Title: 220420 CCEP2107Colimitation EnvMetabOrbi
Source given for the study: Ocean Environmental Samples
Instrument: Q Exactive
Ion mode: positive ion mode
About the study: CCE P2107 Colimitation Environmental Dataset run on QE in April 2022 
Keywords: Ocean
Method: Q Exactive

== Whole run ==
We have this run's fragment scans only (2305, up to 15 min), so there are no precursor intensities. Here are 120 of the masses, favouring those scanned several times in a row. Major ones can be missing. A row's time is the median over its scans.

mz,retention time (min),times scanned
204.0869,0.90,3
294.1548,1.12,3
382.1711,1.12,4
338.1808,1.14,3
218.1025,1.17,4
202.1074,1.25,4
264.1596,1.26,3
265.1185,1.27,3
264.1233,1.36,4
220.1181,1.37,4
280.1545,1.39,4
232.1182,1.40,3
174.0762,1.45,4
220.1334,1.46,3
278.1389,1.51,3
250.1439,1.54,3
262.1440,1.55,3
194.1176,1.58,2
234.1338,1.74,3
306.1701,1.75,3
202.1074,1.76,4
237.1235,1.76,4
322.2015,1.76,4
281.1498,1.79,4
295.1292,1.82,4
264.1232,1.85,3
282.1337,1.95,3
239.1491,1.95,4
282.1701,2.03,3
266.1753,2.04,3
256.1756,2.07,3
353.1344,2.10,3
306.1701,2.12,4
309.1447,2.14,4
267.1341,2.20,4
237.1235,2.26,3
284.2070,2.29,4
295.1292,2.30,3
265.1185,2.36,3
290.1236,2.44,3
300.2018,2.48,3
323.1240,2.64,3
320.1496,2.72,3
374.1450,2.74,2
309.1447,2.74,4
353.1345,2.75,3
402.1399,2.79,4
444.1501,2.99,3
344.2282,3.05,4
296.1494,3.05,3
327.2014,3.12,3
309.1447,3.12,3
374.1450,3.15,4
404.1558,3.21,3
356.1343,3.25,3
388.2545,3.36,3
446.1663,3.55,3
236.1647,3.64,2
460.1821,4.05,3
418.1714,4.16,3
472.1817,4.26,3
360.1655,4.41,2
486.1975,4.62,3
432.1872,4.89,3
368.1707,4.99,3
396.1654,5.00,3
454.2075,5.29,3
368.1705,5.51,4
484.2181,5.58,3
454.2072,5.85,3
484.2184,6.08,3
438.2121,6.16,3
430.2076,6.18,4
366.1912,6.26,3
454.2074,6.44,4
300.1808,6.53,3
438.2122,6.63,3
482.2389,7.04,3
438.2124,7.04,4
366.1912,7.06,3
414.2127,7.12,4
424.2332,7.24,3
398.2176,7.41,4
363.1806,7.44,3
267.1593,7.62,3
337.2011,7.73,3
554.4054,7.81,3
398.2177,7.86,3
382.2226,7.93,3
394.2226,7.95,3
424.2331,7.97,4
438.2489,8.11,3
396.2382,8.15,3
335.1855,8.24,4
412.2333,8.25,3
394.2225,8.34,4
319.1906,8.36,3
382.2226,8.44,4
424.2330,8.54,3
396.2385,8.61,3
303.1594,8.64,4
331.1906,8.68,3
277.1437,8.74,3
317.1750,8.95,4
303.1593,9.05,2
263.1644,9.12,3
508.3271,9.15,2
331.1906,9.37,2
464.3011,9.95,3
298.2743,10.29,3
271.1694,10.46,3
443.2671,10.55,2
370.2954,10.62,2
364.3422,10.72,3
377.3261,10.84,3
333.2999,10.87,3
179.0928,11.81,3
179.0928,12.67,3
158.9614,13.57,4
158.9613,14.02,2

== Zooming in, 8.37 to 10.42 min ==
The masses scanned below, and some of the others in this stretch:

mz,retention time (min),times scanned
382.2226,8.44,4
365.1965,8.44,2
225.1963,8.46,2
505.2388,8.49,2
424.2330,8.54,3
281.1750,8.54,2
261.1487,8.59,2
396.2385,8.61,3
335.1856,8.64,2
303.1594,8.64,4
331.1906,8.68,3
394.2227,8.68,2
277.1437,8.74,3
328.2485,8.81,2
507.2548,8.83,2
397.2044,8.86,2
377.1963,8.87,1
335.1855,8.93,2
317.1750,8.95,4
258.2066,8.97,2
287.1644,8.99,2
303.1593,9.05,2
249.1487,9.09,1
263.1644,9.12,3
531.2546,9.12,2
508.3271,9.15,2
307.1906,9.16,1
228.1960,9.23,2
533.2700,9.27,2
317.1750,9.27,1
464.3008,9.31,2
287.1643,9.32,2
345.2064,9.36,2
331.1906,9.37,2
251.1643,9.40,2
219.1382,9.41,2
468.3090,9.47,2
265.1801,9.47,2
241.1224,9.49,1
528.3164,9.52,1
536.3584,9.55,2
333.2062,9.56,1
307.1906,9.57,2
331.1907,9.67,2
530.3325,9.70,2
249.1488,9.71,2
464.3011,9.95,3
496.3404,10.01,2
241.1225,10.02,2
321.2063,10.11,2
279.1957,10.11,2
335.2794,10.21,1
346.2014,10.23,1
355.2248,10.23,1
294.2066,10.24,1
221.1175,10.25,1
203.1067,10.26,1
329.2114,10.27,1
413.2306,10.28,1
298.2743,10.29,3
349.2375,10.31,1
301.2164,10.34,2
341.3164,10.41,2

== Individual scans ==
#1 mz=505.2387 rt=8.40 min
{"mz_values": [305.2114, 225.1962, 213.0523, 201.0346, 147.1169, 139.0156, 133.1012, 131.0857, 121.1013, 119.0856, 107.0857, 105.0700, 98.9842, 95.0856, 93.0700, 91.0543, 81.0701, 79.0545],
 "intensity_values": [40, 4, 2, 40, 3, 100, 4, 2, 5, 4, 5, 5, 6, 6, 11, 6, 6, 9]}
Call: Fragments with one fitting formula: 121.1013 C9H13+, 95.0856 C7H11+, 93.0700 C7H9+, 91.0543 C7H7+, 81.0701 C6H9+, 79.0545 C6H7+. No formula scored well. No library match.

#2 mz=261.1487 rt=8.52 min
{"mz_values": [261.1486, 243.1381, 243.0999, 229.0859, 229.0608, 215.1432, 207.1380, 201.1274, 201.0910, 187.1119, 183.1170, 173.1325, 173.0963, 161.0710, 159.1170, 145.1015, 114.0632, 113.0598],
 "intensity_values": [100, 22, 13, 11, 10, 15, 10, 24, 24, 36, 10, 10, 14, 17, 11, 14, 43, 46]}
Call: Ion formula C16H21O3+; adduct and structure open.
Annotated peaks:
- 261.1486 C16H21O3+ precursor
- 243.1381 C16H19O2+ (loss of H2O)
- 215.1432 C15H19O+ (loss of CH2O2)
- 207.1380 C13H19O2+ (loss of C3H2O)
- 201.1274 C14H17O+ (loss of C2H4O2)
- 201.0910 C13H13O2+ (loss of C3H8O)
- 187.1119 C13H15O+ (loss of C3H6O2)
- 183.1170 C14H15+ (loss of C2H6O3)
- 173.1325 C13H17+ (loss of C3H4O3)
- 173.0963 C12H13O+ (loss of C4H8O2)
- 159.1170 C12H15+
- 113.0598 C6H9O2+

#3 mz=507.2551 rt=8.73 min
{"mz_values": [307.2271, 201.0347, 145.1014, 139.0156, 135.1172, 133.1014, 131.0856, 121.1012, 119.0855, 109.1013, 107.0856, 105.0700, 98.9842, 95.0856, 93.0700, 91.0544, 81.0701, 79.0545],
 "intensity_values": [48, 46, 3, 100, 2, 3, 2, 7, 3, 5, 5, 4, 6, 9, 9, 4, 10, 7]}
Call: Fragments with one fitting formula: 121.1012 C9H13+, 109.1013 C8H13+, 107.0856 C8H11+, 95.0856 C7H11+, 93.0700 C7H9+, 81.0701 C6H9+, 79.0545 C6H7+. No formula scored well. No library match.

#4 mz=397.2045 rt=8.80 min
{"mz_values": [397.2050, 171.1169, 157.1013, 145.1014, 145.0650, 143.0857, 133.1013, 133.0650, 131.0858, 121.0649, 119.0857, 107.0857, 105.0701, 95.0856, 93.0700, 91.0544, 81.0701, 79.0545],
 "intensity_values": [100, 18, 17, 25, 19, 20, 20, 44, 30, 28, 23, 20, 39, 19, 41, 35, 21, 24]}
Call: Formula candidates: C21H33O5S+ 0.58; C24H30ClN2O+ 0.28. If right, neutral C21H32O5S, [M+H]+. Under C21H33O5S+: fragments: 171.1169 C13H15+, 157.1013 C12H13+, 145.0650 C10H9O+, 143.0857 C11H11+, 133.0650 C9H9O+, 131.0858 C10H11+, 121.0649 C8H9O+, 119.0857 C9H11+, 107.0857 C8H11+, 105.0701 C8H9+, 95.0856 C7H11+, 93.0700 C7H9+, 91.0544 C7H7+, 81.0701 C6H9+, 79.0545 C6H7+. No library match.

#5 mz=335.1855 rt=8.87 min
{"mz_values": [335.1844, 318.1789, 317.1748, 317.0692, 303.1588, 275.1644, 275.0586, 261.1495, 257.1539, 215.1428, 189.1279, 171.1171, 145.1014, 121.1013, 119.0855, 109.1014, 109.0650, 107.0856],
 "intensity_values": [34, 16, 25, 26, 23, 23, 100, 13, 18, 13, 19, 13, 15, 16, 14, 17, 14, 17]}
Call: Ion formula C19H27O5+; adduct and structure open.
Annotated peaks:
- 335.1844 C19H27O5+ precursor
- 317.1748 C19H25O4+ (loss of H2O)
- 303.1588 C18H23O4+ (loss of CH4O)
- 275.1644 C17H23O3+ (loss of C2H4O2)
- 261.1495 C16H21O3+ (loss of C3H6O2)
- 257.1539 C17H21O2+ (loss of C2H6O3)
- 215.1428 C15H19O+
- 189.1279 C13H17O+
- 171.1171 C13H15+
- 121.1013 C9H13+
- 119.0855 C9H11+
- 109.1014 C8H13+
- 109.0650 C7H9O+
- 107.0856 C8H11+

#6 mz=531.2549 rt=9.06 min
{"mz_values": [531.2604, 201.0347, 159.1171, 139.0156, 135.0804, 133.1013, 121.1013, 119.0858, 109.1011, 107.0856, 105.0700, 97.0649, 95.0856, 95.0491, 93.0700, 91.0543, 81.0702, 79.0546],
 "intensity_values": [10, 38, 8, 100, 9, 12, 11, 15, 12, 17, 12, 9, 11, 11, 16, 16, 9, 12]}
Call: Fragments with one fitting formula: 159.1171 C12H15+, 135.0804 C9H11O+, 121.1013 C9H13+, 119.0858 C9H11+, 109.1011 C8H13+, 107.0856 C8H11+, 105.0700 C8H9+, 97.0649 C6H9O+, 95.0856 C7H11+, 95.0491 C6H7O+, 93.0700 C7H9+, 91.0543 C7H7+, 81.0702 C6H9+, 79.0546 C6H7+. Possible markers: 91.0543 (benzyl or tropylium). No formula scored well. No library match.

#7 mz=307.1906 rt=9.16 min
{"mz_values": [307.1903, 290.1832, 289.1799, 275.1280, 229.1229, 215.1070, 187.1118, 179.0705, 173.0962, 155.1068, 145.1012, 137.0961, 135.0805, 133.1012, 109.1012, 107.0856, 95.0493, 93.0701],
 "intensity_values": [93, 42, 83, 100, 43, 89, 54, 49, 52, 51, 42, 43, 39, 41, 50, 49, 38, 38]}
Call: Ion formula C18H27O4+; adduct and structure open.
Annotated peaks:
- 307.1903 C18H27O4+ precursor
- 289.1799 C18H25O3+ (loss of H2O)
- 229.1229 C15H17O2+
- 187.1118 C13H15O+
- 179.0705 C10H11O3+
- 173.0962 C12H13O+
- 155.1068 C9H15O2+
- 137.0961 C9H13O+
- 135.0805 C9H11O+
- 109.1012 C8H13+
- 107.0856 C8H11+
- 95.0493 C6H7O+
- 93.0701 C7H9+

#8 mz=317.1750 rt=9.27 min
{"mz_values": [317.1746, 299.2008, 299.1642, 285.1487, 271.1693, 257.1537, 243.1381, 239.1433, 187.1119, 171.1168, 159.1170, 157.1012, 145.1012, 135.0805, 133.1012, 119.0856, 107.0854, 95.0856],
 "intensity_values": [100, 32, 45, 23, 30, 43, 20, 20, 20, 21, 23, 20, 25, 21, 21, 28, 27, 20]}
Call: C19H25O4+; most likely C19H24O4 as [M+H]+. No structure assigned.
Annotated peaks:
- 317.1746 C19H25O4+ precursor
- 299.1642 C19H23O3+ (loss of H2O)
- 285.1487 C18H21O3+ (loss of CH4O)
- 271.1693 C18H23O2+ (loss of CH2O2)
- 257.1537 C17H21O2+ (loss of C2H4O2)
- 243.1381 C16H19O2+ (loss of C3H6O2)
- 239.1433 C17H19O+ (loss of C2H6O3)
- 187.1119 C13H15O+
- 171.1168 C13H15+
- 159.1170 C12H15+
- 157.1012 C12H13+
- 135.0805 C9H11O+
- 119.0856 C9H11+
- 107.0854 C8H11+
- 95.0856 C7H11+

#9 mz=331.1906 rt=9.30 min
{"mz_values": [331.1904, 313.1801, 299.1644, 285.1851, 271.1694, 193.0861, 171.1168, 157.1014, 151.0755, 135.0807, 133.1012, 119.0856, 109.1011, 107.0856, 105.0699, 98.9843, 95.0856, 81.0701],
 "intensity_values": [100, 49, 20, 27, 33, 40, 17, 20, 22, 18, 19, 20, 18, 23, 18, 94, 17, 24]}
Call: Ion formula C20H27O4+; adduct and structure open.
Annotated peaks:
- 331.1904 C20H27O4+ precursor
- 313.1801 C20H25O3+ (loss of H2O)
- 299.1644 C19H23O3+ (loss of CH4O)
- 285.1851 C19H25O2+ (loss of CH2O2)
- 271.1694 C18H23O2+ (loss of C2H4O2)
- 193.0861 C11H13O3+
- 171.1168 C13H15+
- 157.1014 C12H13+
- 151.0755 C9H11O2+
- 135.0807 C9H11O+
- 119.0856 C9H11+
- 109.1011 C8H13+
- 107.0856 C8H11+
- 105.0699 C8H9+
- 95.0856 C7H11+
- 81.0701 C6H9+

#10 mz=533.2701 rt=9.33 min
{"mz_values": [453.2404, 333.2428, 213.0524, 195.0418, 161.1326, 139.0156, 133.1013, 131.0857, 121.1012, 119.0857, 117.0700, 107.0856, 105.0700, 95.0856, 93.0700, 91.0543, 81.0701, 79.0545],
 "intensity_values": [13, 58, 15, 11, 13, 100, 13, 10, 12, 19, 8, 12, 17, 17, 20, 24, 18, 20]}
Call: Fragments with one fitting formula: 161.1326 C12H17+, 131.0857 C10H11+, 121.1012 C9H13+, 119.0857 C9H11+, 117.0700 C9H9+, 107.0856 C8H11+, 105.0700 C8H9+, 95.0856 C7H11+, 93.0700 C7H9+, 91.0543 C7H7+, 81.0701 C6H9+, 79.0545 C6H7+. Possible markers: 91.0543 (benzyl or tropylium). Formula candidates: C26H46O7PS+ 0.10. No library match.

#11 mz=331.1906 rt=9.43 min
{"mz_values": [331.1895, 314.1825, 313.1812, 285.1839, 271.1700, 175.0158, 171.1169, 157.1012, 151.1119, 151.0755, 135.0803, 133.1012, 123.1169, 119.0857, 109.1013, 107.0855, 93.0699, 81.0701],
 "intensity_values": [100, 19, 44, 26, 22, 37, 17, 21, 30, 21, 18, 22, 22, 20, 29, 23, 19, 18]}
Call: Ion formula C20H27O4+; adduct and structure open.
Annotated peaks:
- 331.1895 C20H27O4+ precursor
- 271.1700 C18H23O2+ (loss of C2H4O2)
- 171.1169 C13H15+
- 157.1012 C12H13+
- 151.1119 C10H15O+
- 151.0755 C9H11O2+
- 135.0803 C9H11O+
- 123.1169 C9H15+
- 119.0857 C9H11+
- 109.1013 C8H13+
- 107.0855 C8H11+
- 93.0699 C7H9+
- 81.0701 C6H9+

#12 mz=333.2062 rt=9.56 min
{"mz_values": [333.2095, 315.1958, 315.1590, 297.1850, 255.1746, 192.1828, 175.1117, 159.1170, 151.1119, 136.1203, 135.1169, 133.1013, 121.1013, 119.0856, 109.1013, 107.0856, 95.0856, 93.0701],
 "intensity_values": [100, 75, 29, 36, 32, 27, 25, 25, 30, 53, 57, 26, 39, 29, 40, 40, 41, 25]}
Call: Neutral losses: H2O to 315.1958, 2 H2O to 297.1850. Fragments with one fitting formula: 159.1170 C12H15+, 151.1119 C10H15O+, 135.1169 C10H15+, 121.1013 C9H13+, 119.0856 C9H11+, 109.1013 C8H13+, 107.0856 C8H11+, 95.0856 C7H11+, 93.0701 C7H9+. No formula scored well. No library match.

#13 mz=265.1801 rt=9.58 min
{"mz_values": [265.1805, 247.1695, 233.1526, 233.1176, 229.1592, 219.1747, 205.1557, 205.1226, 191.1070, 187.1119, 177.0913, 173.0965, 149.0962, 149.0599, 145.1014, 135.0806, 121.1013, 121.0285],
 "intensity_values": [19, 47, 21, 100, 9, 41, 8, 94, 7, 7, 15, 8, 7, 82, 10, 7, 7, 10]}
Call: C16H25O3+; most likely C16H24O3 as [M+H]+. No structure assigned.
Annotated peaks:
- 265.1805 C16H25O3+ precursor
- 247.1695 C16H23O2+ (loss of H2O)
- 229.1592 C16H21O+ (loss of 2 H2O)
- 219.1747 C15H23O+ (loss of CH2O2)
- 205.1226 C13H17O2+ (loss of C3H8O)
- 191.1070 C12H15O2+ (loss of C4H10O)
- 187.1119 C13H15O+
- 177.0913 C11H13O2+ (loss of C5H12O)
- 149.0962 C10H13O+
- 149.0599 C9H9O2+
- 135.0806 C9H11O+
- 121.1013 C9H13+
- 121.0285 C7H5O2+

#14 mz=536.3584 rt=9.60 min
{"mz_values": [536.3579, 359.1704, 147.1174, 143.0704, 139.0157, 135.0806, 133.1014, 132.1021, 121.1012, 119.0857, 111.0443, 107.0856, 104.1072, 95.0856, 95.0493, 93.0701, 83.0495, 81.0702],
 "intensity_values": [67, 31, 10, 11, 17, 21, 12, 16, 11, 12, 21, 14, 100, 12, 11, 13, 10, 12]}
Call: [M+H]+ of C30H49NO7; probably LDGCC 20:5, CCC=CCC=CCC=CCC=CCC=CCCCC(=O)OCC(O)COC(OCC[N+](C)(C)C)C(=O)[O-] or a near isomer.
Possible structures for C30H49NO7 [M+H]+ (probability):
- 22% LDGCC 20:5, CCC=CCC=CCC=CCC=CCC=CCCCC(=O)OCC(O)COC(OCC[N+](C)(C)C)C(=O)[O-]
- 78% other
Annotated peaks:
- 536.3579 C30H50NO7+ precursor
- 147.1174 C11H15+
- 143.0704 C7H11O3+
- 135.0806 C9H11O+
- 132.1021 C6H14NO2+
- 121.1012 C9H13+
- 119.0857 C9H11+
- 111.0443 C6H7O2+
- 107.0856 C8H11+
- 104.1072 C5H14NO+
- 95.0856 C7H11+
- 95.0493 C6H7O+
- 93.0701 C7H9+
- 83.0495 C5H7O+
- 81.0702 C6H9+

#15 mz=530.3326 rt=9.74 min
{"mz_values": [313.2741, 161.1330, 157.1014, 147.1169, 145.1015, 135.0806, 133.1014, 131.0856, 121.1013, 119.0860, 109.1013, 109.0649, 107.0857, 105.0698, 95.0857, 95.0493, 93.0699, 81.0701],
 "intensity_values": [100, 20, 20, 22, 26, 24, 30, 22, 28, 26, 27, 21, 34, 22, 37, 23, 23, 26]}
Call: C27H48NO9+; most likely C27H44O9 as [M+NH4]+. No structure assigned. This scan alone may not settle the call.
Annotated peaks:
- 313.2741 C19H37O3+
- 161.1330 C12H17+
- 157.1014 C12H13+
- 147.1169 C11H15+
- 135.0806 C9H11O+
- 131.0856 C10H11+
- 121.1013 C9H13+
- 119.0860 C9H11+
- 109.1013 C8H13+
- 109.0649 C7H9O+
- 107.0857 C8H11+
- 105.0698 C8H9+
- 95.0857 C7H11+
- 95.0493 C6H7O+
- 93.0699 C7H9+
- 81.0701 C6H9+

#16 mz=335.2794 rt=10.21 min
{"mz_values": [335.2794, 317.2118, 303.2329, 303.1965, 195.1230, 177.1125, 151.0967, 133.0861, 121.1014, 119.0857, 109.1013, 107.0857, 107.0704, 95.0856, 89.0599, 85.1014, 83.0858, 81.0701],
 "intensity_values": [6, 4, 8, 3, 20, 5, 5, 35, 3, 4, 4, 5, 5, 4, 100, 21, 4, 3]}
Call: C18H39O5+; most likely C18H38O5 as [M+H]+. No structure assigned. Likely class: Organooxygen compounds.
Annotated peaks:
- 335.2794 C18H39O5+ precursor
- 195.1230 C8H19O5+
- 151.0967 C6H15O4+
- 107.0857 C8H11+
- 107.0704 C4H11O3+
- 95.0856 C7H11+
- 85.1014 C6H13+

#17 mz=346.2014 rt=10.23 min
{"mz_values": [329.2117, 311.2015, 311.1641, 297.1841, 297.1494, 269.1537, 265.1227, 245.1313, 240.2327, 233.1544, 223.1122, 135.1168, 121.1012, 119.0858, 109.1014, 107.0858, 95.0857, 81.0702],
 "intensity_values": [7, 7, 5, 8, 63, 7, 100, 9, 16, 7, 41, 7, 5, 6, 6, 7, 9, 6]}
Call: C20H28NO4+; most likely C20H24O4 as [M+NH4]+. No structure assigned.
Annotated peaks:
- 311.1641 C20H23O3+ (loss of H2O + NH3)
- 297.1494 C19H21O3+
- 269.1537 C18H21O2+ (loss of C2H7NO2)
- 265.1227 C18H17O2+
- 233.1544 C15H21O2+
- 135.1168 C10H15+
- 121.1012 C9H13+
- 119.0858 C9H11+
- 109.1014 C8H13+
- 107.0858 C8H11+
- 95.0857 C7H11+
- 81.0702 C6H9+

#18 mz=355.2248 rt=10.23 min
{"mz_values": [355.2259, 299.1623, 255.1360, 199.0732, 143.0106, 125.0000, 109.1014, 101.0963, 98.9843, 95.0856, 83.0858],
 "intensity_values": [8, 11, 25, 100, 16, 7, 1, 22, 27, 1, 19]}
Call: C16H36O6P+; most likely C16H35O6P as [M+H]+. No structure assigned. Likely class: Organic phosphoric acids and derivatives.
Possible structures for C16H35O6P [M+H]+ (probability):
- 22% CCCCOCCOP(=O)(OCCCC)OCCOCCCC (in silico)
- 78% other
Annotated peaks:
- 355.2259 C16H36O6P+ precursor
- 299.1623 C12H28O6P+ (loss of C4H8)
- 255.1360 C10H24O5P+
- 199.0732 C6H16O5P+
- 143.0106 C2H8O5P+
- 125.0000 C2H6O4P+
- 101.0963 C6H13O+
- 98.9843 H4O4P+
- 83.0858 C6H11+

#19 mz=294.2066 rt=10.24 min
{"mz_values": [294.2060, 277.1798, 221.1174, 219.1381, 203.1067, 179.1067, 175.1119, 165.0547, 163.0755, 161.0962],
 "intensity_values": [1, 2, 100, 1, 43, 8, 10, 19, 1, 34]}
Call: Ion formula C17H28NO3+; adduct and structure open. Likely class: Benzene and substituted derivatives.
Annotated peaks:
- 294.2060 C17H28NO3+ precursor
- 221.1174 C13H17O3+ (loss of C4H11N)
- 179.1067 C11H15O2+
- 175.1119 C12H15O+
- 165.0547 C9H9O3+
- 161.0962 C11H13O+

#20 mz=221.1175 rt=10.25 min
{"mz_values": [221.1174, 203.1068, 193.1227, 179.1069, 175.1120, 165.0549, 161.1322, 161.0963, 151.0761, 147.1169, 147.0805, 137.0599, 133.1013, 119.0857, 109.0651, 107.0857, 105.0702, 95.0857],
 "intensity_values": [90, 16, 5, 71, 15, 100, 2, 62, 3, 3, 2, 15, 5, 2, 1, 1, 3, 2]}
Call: Ion formula C13H17O3+; adduct and structure open.
Annotated peaks:
- 221.1174 C13H17O3+ precursor
- 203.1068 C13H15O2+ (loss of H2O)
- 193.1227 C12H17O2+ (loss of CO)
- 179.1069 C11H15O2+ (loss of C2H2O)
- 175.1120 C12H15O+ (loss of CH2O2)
- 165.0549 C9H9O3+ (loss of C4H8)
- 161.0963 C11H13O+ (loss of C2H4O2)
- 137.0599 C8H9O2+ (loss of C5H8O)

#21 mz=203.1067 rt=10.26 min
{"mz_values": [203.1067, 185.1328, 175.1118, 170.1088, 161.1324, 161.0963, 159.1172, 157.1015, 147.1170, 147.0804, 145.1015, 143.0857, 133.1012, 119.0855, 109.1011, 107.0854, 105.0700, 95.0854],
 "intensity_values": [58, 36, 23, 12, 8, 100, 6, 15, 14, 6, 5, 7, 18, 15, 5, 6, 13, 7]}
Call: Ion formula C13H15O2+; adduct and structure open.
Annotated peaks:
- 203.1067 C13H15O2+ precursor
- 175.1118 C12H15O+ (loss of CO)
- 161.0963 C11H13O+ (loss of C2H2O)
- 159.1172 C12H15+ (loss of CO2)
- 157.1015 C12H13+ (loss of CH2O2)
- 147.1170 C11H15+ (loss of C2O2)
- 147.0804 C10H11O+ (loss of C3H4O)
- 143.0857 C11H11+ (loss of C2H4O2)
- 119.0855 C9H11+ (loss of C4H4O2)
- 107.0854 C8H11+ (loss of C5H4O2)
- 105.0700 C8H9+ (loss of C5H6O2)
- 95.0854 C7H11+

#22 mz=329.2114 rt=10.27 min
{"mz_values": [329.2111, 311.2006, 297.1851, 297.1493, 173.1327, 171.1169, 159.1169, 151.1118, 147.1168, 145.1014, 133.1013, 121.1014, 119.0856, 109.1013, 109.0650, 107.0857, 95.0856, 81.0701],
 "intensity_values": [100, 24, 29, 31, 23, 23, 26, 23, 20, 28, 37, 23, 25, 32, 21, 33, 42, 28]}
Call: Ion formula C21H29O3+; adduct and structure open.
Annotated peaks:
- 329.2111 C21H29O3+ precursor
- 311.2006 C21H27O2+ (loss of H2O)
- 297.1851 C20H25O2+ (loss of CH4O)
- 173.1327 C13H17+
- 171.1169 C13H15+
- 159.1169 C12H15+
- 151.1118 C10H15O+
- 147.1168 C11H15+
- 121.1014 C9H13+
- 119.0856 C9H11+
- 109.1013 C8H13+
- 109.0650 C7H9O+
- 107.0857 C8H11+
- 95.0856 C7H11+
- 81.0701 C6H9+

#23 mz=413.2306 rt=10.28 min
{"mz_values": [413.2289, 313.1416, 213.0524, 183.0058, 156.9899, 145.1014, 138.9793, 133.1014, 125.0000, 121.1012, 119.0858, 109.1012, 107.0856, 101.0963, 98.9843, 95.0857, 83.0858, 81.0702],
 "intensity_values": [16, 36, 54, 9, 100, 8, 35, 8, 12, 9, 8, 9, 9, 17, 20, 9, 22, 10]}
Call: C18H38O8P+; most likely C18H37O8P as [M+H]+. No structure assigned.
Possible structures for C18H37O8P [M+H]+ (probability):
- 17% CCCCOCCOP(=O)(OCCOCCCC)OCC(=O)OCCCC (in silico)
- 83% other
Annotated peaks:
- 413.2289 C18H38O8P+ precursor
- 313.1416 C12H26O7P+
- 213.0524 C6H14O6P+
- 183.0058 C4H8O6P+
- 156.9899 C2H6O6P+
- 138.9793 C2H4O5P+
- 125.0000 C2H6O4P+
- 121.1012 C9H13+
- 119.0858 C9H11+
- 109.1012 C8H13+
- 107.0856 C8H11+
- 101.0963 C6H13O+
- 98.9843 H4O4P+
- 95.0857 C7H11+
- 83.0858 C6H11+
- 81.0702 C6H9+

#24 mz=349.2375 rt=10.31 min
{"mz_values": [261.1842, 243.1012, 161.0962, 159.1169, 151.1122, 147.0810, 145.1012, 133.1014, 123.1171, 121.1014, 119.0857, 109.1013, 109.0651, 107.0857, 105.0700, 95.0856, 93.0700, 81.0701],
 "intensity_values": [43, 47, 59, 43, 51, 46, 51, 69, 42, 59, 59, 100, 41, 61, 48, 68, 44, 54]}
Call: Ion formula C21H33O4+; adduct and structure open.
Annotated peaks:
- 261.1842 C17H25O2+ (loss of C4H8O2)
- 161.0962 C11H13O+
- 159.1169 C12H15+
- 151.1122 C10H15O+
- 147.0810 C10H11O+
- 123.1171 C9H15+
- 121.1014 C9H13+
- 119.0857 C9H11+
- 109.1013 C8H13+
- 109.0651 C7H9O+
- 107.0857 C8H11+
- 105.0700 C8H9+
- 95.0856 C7H11+
- 93.0700 C7H9+
- 81.0701 C6H9+

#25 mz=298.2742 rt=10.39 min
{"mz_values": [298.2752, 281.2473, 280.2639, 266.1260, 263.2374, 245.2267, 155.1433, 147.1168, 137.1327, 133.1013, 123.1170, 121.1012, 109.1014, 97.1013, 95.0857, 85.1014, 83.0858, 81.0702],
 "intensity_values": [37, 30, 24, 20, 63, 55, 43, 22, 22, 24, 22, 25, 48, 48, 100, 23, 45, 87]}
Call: Ion formula C18H36NO2+; adduct and structure open. Likely class: Fatty Acyls.
Annotated peaks:
- 298.2752 C18H36NO2+ precursor
- 281.2473 C18H33O2+ (loss of NH3)
- 280.2639 C18H34NO+ (loss of H2O)
- 263.2374 C18H31O+ (loss of H2O + NH3)
- 245.2267 C18H29+ (loss of 2 H2O + NH3)
- 155.1433 C10H19O+
- 147.1168 C11H15+
- 137.1327 C10H17+
- 123.1170 C9H15+
- 121.1012 C9H13+
- 109.1014 C8H13+
- 97.1013 C7H13+
- 95.0857 C7H11+
- 85.1014 C6H13+
- 83.0858 C6H11+
- 81.0702 C6H9+

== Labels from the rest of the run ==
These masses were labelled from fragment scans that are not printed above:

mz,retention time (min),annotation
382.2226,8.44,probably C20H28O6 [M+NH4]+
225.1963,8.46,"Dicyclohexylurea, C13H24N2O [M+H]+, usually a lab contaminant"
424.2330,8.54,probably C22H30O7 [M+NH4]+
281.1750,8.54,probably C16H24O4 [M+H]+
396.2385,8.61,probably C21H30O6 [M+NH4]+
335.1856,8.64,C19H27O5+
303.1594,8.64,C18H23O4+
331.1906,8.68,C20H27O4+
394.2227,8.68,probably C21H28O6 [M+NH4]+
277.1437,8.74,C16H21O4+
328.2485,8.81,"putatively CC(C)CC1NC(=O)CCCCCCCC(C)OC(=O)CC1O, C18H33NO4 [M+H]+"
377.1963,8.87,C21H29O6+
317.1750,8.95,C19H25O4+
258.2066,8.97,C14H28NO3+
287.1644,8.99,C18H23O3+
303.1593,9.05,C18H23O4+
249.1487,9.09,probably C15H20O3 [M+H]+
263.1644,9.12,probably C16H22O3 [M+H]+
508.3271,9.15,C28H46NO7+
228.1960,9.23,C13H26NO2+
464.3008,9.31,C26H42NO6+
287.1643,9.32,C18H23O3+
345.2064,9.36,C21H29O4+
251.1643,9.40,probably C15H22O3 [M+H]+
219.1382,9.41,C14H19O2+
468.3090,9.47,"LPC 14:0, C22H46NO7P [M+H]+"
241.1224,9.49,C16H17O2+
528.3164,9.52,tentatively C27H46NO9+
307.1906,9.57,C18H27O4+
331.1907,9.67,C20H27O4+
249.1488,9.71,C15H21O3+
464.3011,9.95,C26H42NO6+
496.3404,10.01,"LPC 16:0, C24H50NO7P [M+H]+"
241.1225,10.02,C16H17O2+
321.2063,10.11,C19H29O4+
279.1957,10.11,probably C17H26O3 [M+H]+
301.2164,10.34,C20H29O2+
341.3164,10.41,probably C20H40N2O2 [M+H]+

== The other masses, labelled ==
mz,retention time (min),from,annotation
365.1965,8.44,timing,probably [M+H]+ of the molecule that gives 382.2226 (C20H28O6)
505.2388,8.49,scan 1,not assigned
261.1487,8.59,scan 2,C16H21O3+
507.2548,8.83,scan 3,not assigned
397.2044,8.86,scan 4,not assigned
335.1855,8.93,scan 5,C19H27O5+
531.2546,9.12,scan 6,not assigned
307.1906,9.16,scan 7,C18H27O4+
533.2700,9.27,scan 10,not assigned
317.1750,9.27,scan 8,probably C19H24O4 [M+H]+
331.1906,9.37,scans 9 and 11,C20H27O4+
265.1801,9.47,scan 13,probably C16H24O3 [M+H]+
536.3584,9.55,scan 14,"likely LDGCC 20:5 or an isomer, C30H49NO7 [M+H]+"
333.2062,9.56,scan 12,not assigned
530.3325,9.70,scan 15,probably C27H44O9 [M+NH4]+
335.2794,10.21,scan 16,probably C18H38O5 [M+H]+
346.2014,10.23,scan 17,probably C20H24O4 [M+NH4]+
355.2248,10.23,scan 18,probably C16H35O6P [M+H]+
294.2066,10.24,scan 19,C17H28NO3+
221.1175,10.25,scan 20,C13H17O3+
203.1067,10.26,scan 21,C13H15O2+
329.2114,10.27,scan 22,C21H29O3+
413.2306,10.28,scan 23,probably C18H37O8P [M+H]+
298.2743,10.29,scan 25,C18H36NO2+
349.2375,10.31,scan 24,C21H33O4+

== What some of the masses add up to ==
- At 8.44 min, 2 masses probably come from one molecule, C20H28O6: 382.2226 [M+NH4]+ and 365.1965 [M+H]+.